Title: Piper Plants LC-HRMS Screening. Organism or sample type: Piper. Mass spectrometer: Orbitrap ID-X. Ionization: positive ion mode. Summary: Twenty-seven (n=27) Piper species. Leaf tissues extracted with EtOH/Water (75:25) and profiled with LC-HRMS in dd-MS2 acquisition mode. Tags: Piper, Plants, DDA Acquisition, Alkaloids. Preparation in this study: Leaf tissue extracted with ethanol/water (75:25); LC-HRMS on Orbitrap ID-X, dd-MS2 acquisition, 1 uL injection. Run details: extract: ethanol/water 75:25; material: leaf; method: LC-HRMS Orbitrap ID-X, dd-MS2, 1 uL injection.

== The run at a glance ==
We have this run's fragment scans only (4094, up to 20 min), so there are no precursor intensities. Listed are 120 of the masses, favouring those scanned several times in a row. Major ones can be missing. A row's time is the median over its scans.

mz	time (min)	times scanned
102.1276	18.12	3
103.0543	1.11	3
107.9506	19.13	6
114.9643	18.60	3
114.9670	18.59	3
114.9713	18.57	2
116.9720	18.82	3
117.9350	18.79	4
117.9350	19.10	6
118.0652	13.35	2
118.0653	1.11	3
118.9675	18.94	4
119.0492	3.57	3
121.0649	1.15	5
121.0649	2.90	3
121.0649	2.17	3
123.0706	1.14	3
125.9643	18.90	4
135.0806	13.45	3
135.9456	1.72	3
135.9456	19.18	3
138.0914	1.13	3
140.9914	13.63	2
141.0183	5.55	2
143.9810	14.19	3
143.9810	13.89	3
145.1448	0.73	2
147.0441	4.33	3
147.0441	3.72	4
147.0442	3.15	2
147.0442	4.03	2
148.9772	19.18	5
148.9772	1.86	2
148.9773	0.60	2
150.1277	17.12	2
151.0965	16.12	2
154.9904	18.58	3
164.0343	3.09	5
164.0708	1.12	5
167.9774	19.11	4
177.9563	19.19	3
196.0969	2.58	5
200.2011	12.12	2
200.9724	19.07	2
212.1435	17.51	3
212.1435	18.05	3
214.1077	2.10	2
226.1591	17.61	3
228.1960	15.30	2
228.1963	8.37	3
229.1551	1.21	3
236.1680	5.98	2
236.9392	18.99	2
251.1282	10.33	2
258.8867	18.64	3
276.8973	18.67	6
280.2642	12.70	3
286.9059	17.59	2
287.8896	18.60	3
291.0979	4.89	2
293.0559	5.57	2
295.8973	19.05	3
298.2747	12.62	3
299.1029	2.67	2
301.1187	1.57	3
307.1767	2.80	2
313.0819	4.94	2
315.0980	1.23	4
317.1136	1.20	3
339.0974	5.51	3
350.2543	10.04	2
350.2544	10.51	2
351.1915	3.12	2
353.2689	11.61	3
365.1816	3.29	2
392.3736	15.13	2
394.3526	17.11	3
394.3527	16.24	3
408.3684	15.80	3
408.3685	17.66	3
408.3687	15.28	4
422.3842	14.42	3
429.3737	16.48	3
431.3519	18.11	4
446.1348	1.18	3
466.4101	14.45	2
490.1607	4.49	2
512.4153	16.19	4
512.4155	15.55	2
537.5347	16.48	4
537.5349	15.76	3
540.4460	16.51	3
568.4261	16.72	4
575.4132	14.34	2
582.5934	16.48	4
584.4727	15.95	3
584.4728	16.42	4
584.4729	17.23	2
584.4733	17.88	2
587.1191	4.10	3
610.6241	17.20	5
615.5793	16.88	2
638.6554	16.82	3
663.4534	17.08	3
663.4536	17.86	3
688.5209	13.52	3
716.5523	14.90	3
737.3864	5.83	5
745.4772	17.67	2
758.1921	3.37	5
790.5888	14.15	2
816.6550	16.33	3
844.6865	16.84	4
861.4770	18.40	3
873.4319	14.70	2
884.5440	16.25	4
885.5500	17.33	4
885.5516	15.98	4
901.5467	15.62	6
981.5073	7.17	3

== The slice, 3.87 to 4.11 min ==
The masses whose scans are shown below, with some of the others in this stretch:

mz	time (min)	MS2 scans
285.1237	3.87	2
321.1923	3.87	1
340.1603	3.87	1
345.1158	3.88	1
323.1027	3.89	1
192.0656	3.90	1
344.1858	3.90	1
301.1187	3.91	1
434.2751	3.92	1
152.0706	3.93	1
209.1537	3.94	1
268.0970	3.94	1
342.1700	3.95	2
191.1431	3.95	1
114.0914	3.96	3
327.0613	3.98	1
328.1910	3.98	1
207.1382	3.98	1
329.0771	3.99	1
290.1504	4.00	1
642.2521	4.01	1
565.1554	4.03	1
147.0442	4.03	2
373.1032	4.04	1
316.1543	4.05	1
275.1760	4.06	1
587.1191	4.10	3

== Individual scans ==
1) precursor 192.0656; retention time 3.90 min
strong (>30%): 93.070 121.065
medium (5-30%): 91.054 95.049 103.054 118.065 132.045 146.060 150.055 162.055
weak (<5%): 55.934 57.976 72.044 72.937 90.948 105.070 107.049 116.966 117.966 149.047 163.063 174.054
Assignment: C10H10NO3+; most likely C10H9NO3 as [M+H]+. No structure assigned.
Peaks:
72.044 = C3H6NO+
91.054 = C7H7+
93.070 = C7H9+ loss of C3HNO3
95.049 = C6H7O+ loss of C4H3NO2
103.054 = C8H7+ loss of C2H3NO3
118.065 = C8H8N+ loss of C2H2O3
121.065 = C8H9O+ loss of C2HNO2
132.045 = C8H6NO+ loss of C2H4O2
146.060 = C9H8NO+ loss of CH2O2
150.055 = C8H8NO2+ loss of C2H2O
162.055 = C9H8NO2+ loss of CH2O

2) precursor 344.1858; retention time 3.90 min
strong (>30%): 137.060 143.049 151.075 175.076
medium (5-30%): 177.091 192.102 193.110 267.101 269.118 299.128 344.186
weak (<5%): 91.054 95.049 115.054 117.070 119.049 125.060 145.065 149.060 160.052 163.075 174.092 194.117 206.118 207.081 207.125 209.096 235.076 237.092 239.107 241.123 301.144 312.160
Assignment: Composition C20H26NO4+; not identified further. Likely class: Isoquinolines and derivatives.
Peaks:
137.060 = C8H9O2+
143.049 = C10H7O+
149.060 = C9H9O2+
151.075 = C9H11O2+
175.076 = C11H11O2+
177.091 = C11H13O2+
192.102 = C11H14NO2+
267.101 = C17H15O3+
269.118 = C17H17O3+ loss of C3H9NO
299.128 = C18H19O4+ loss of C2H7N
344.186 = C20H26NO4+ precursor

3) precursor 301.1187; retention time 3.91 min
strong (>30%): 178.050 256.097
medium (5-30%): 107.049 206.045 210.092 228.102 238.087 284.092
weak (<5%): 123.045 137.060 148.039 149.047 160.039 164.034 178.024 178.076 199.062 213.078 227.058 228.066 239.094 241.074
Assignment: Composition C16H17N2O4+; not identified further.
Peaks:
107.049 = C7H7O+
164.034 = C8H6NO3+
178.050 = C9H8NO3+
206.045 = C10H8NO4+ loss of C6H9N
210.092 = C14H12NO+ loss of C2H5NO3
228.102 = C14H14NO2+ loss of C2H3NO2
238.087 = C15H12NO2+ loss of CH5NO2
256.097 = C15H14NO3+ loss of CH3NO
284.092 = C16H14NO4+ loss of NH3

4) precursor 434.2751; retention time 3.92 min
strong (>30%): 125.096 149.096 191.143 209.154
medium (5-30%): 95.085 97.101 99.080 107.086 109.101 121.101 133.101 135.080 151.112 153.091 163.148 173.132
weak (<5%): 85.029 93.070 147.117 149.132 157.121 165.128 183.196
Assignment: C21H40NO8+; most likely C21H36O8 as [M+NH4]+. No structure assigned.
Peaks:
95.085 = C7H11+
97.101 = C7H13+
99.080 = C6H11O+
107.086 = C8H11+
109.101 = C8H13+
121.101 = C9H13+
125.096 = C8H13O+
133.101 = C10H13+
135.080 = C9H11O+
149.096 = C10H13O+
151.112 = C10H15O+
153.091 = C9H13O2+
163.148 = C12H19+
173.132 = C13H17+
191.143 = C13H19O+
209.154 = C13H21O2+

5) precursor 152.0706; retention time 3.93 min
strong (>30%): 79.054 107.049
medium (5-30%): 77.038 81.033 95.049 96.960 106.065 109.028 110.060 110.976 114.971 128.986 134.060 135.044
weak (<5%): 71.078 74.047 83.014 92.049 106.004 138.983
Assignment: Composition C8H10NO2+; not identified further.
Peaks:
77.038 = C6H5+ loss of C2H5NO2
79.054 = C6H7+ loss of C2H3NO2
81.033 = C5H5O+ loss of C3H5NO
92.049 = C6H6N+ loss of C2H4O2
95.049 = C6H7O+ loss of C2H3NO
106.065 = C7H8N+ loss of CH2O2
107.049 = C7H7O+ loss of CH3NO
109.028 = C6H5O2+ loss of C2H5N
110.060 = C6H8NO+ loss of C2H2O
134.060 = C8H8NO+ loss of H2O
135.044 = C8H7O2+ loss of NH3

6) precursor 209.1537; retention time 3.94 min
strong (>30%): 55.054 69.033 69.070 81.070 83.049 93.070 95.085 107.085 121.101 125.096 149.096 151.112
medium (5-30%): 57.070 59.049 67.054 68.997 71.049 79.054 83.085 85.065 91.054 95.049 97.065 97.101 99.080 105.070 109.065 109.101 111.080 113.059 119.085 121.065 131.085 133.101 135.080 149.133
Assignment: Composition C13H21O2+; not identified further.
Peaks:
55.054 = C4H7+
57.070 = C4H9+
59.049 = C3H7O+
67.054 = C5H7+
68.997 = C3HO2+
69.033 = C4H5O+
69.070 = C5H9+
71.049 = C4H7O+
79.054 = C6H7+
81.070 = C6H9+
83.049 = C5H7O+
83.085 = C6H11+
85.065 = C5H9O+
91.054 = C7H7+
93.070 = C7H9+
95.049 = C6H7O+
95.085 = C7H11+
97.065 = C6H9O+
97.101 = C7H13+
99.080 = C6H11O+
105.070 = C8H9+
107.085 = C8H11+
109.065 = C7H9O+
109.101 = C8H13+
111.080 = C7H11O+ loss of C6H10O
113.059 = C6H9O2+ loss of C7H12
119.085 = C9H11+ loss of C4H10O2
121.065 = C8H9O+ loss of C5H12O
121.101 = C9H13+ loss of C4H8O2
125.096 = C8H13O+ loss of C5H8O
131.085 = C10H11+
133.101 = C10H13+ loss of C3H8O2
135.080 = C9H11O+ loss of C4H10O
149.096 = C10H13O+ loss of C3H8O
149.133 = C11H17+ loss of C2H4O2
151.112 = C10H15O+ loss of C3H6O

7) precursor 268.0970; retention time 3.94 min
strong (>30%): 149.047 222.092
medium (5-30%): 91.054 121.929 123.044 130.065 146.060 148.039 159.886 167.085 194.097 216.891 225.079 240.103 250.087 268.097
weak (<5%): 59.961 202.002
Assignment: Composition C16H14NO3+; not identified further.
Peaks:
91.054 = C7H7+
123.044 = C7H7O2+
130.065 = C9H8N+
146.060 = C9H8NO+
148.039 = C8H6NO2+
149.047 = C8H7NO2+•
167.085 = C13H11+
194.097 = C14H12N+ loss of C2H2O3
222.092 = C15H12NO+ loss of CH2O2
225.079 = C14H11NO2+•
250.087 = C16H12NO2+ loss of H2O
268.097 = C16H14NO3+ precursor

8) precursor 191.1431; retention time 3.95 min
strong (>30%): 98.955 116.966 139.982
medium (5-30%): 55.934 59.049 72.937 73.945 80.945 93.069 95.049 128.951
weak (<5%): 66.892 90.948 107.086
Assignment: Composition C13H19O+; not identified further. Another ion of the same compound would help confirm this. Some main peaks are unassigned, so the spectrum may be mixed.

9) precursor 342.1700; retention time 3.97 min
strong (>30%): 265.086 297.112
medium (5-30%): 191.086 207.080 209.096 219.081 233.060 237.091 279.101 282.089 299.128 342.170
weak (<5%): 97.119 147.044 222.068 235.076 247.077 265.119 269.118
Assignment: Composition C20H24NO4+; not identified further. Likely class: Aporphines.
Peaks:
191.086 = C15H11+
207.080 = C15H11O+
209.096 = C15H13O+
237.091 = C16H13O2+
265.086 = C17H13O3+
279.101 = C18H15O3+
282.089 = C17H14O4+•
297.112 = C18H17O4+ loss of C2H7N
299.128 = C18H19O4+ loss of C2H5N
342.170 = C20H24NO4+ precursor

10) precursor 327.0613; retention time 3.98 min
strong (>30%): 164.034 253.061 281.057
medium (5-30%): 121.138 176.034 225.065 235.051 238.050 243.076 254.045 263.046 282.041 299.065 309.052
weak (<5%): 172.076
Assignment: Composition C16H11N2O6+; not identified further.
Peaks:
164.034 = C8H6NO3+
176.034 = C9H6NO3+
225.065 = C13H9N2O2+
238.050 = C14H8NO3+ loss of C2H3NO3
243.076 = C13H11N2O3+ loss of C3O3
253.061 = C14H9N2O3+ loss of C2H2O3
254.045 = C14H8NO4+ loss of C2H3NO2

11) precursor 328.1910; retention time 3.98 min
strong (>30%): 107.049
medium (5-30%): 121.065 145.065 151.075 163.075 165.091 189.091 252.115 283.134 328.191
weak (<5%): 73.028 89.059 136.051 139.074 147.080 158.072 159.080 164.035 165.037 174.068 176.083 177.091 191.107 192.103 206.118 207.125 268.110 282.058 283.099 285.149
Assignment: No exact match. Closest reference: Armepavine, COc1cc2c(cc1OC)C(Cc1ccc(O)cc1)N(C)CC2 ([M+H]+ 314.1751), shifted by +14.0157 (+CH2). (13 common, 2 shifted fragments) Ion C20H26NO3+, neutral C20H25NO3. Probably one more CH2 (methylated form or homolog); the site is not known. The scaffold is a hypothesis.
Peaks:
107.049 = C7H7O+
121.065 = C8H9O+
145.065 = C10H9O+
147.080 = C10H11O+
151.075 = C9H11O2+
159.080 = C11H11O+
163.075 = C10H11O2+
165.091 = C10H13O2+
177.091 = C11H13O2+
189.091 = C12H13O2+
191.107 = C12H15O2+
206.118 = C12H16NO2+
328.191 = C20H26NO3+ precursor

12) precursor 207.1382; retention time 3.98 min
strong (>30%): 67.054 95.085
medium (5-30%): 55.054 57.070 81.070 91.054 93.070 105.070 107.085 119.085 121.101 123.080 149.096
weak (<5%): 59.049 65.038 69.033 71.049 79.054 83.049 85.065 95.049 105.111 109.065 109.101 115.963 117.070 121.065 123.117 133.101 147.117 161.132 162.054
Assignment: C13H19O2+; most likely C13H20O3 as [M+H-H2O]+. No structure assigned. A better scan would help confirm this.
Peaks:
55.054 = C4H7+
57.070 = C4H9+
67.054 = C5H7+
79.054 = C6H7+
81.070 = C6H9+
91.054 = C7H7+
93.070 = C7H9+
95.085 = C7H11+
105.070 = C8H9+
107.085 = C8H11+
119.085 = C9H11+ loss of C4H8O2
121.101 = C9H13+ loss of C4H6O2
123.080 = C8H11O+ loss of C5H8O
149.096 = C10H13O+ loss of C3H6O

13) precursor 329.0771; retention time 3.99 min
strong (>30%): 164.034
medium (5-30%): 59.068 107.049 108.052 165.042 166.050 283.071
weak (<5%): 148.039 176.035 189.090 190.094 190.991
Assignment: Ion formula probably C16H13N2O6+.
Peaks:
107.049 = C7H7O+
164.034 = C8H6NO3+
165.042 = C8H7NO3+•
166.050 = C8H8NO3+
283.071 = C15H11N2O4+ loss of CH2O2

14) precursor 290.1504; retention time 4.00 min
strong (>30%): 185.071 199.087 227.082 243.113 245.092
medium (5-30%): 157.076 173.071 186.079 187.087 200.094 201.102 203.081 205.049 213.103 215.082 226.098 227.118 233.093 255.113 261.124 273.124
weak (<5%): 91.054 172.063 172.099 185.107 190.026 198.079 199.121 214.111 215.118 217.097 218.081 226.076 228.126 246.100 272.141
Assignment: C15H20N3O3+; most likely C15H19N3O3 as [M+H]+. No structure assigned.
Peaks:
157.076 = C10H9N2+
173.071 = C10H9N2O+
185.071 = C11H9N2O+
187.087 = C11H11N2O+
199.087 = C12H11N2O+ loss of C3H9NO2
200.094 = C12H12N2O+•
201.102 = C12H13N2O+ loss of C3H7NO2
203.081 = C11H11N2O2+ loss of C4H9NO
213.103 = C13H13N2O+ loss of C2H7NO2
215.082 = C12H11N2O2+ loss of C3H9NO
215.118 = C13H15N2O+ loss of C2H5NO2
227.082 = C13H11N2O2+
227.118 = C14H15N2O+ loss of CH5NO2
233.093 = C12H13N2O3+ loss of C3H7N
243.113 = C14H15N2O2+ loss of CH5NO
245.092 = C13H13N2O3+ loss of C2H7N
255.113 = C15H15N2O2+ loss of H2O + NH3
261.124 = C14H17N2O3+ loss of CH3N
273.124 = C15H17N2O3+ loss of NH3

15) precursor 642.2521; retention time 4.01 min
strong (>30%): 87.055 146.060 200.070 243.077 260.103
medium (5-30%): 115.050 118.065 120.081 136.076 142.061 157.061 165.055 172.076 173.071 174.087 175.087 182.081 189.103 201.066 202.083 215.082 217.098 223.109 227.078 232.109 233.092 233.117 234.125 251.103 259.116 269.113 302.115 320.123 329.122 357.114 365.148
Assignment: Low-mass fragments fit 174.087 C6H12N3O3+, 142.061 C5H8N3O2+, 136.076 C8H10NO+, 120.081 C8H10N+, 118.065 C8H8N+, 115.050 C4H7N2O2+, 87.055 C3H7N2O+.

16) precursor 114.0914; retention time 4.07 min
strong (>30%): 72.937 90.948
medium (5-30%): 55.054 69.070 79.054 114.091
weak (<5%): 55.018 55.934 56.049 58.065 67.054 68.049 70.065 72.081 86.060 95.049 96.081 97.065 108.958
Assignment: Ion formula probably C6H12NO+. Some main peaks are unassigned, so the spectrum may be mixed.

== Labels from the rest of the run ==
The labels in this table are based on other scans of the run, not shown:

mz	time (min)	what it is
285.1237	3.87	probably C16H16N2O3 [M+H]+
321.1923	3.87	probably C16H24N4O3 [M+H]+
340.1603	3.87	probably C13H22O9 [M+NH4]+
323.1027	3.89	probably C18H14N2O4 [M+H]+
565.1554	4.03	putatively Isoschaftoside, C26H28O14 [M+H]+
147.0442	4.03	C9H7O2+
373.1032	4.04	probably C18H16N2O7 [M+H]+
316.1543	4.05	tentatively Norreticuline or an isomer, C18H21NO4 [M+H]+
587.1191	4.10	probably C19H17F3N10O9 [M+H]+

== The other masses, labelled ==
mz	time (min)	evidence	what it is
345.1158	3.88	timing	probably [M+Na]+ of the molecule that gives 340.1603 (C13H22O9)
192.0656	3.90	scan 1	probably C10H9NO3 [M+H]+
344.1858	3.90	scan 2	C20H26NO4+
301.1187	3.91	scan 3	C16H17N2O4+
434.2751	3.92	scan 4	probably C21H36O8 [M+NH4]+
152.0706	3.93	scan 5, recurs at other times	C8H10NO2+ (perhaps background, or a peak's tail)
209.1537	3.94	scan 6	C13H21O2+
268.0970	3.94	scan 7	C16H14NO3+
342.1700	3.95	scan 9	C20H24NO4+
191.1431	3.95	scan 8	probably C13H19O+ (the spectrum may be mixed)
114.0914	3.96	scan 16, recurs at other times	tentatively C6H12NO+ (the spectrum may be mixed) (perhaps background, or a peak's tail)
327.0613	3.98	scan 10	C16H11N2O6+
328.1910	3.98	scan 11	probably C20H25NO3 [M+H]+
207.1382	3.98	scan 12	probably C13H20O3 [M+H-H2O]+
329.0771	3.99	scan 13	tentatively C16H13N2O6+
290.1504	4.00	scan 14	probably C15H19N3O3 [M+H]+
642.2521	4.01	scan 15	unassigned
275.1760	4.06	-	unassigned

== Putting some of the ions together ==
- At 3.87 min, 2 masses probably come from one molecule, C13H22O9: 340.1603 [M+NH4]+ and 345.1158 [M+Na]+.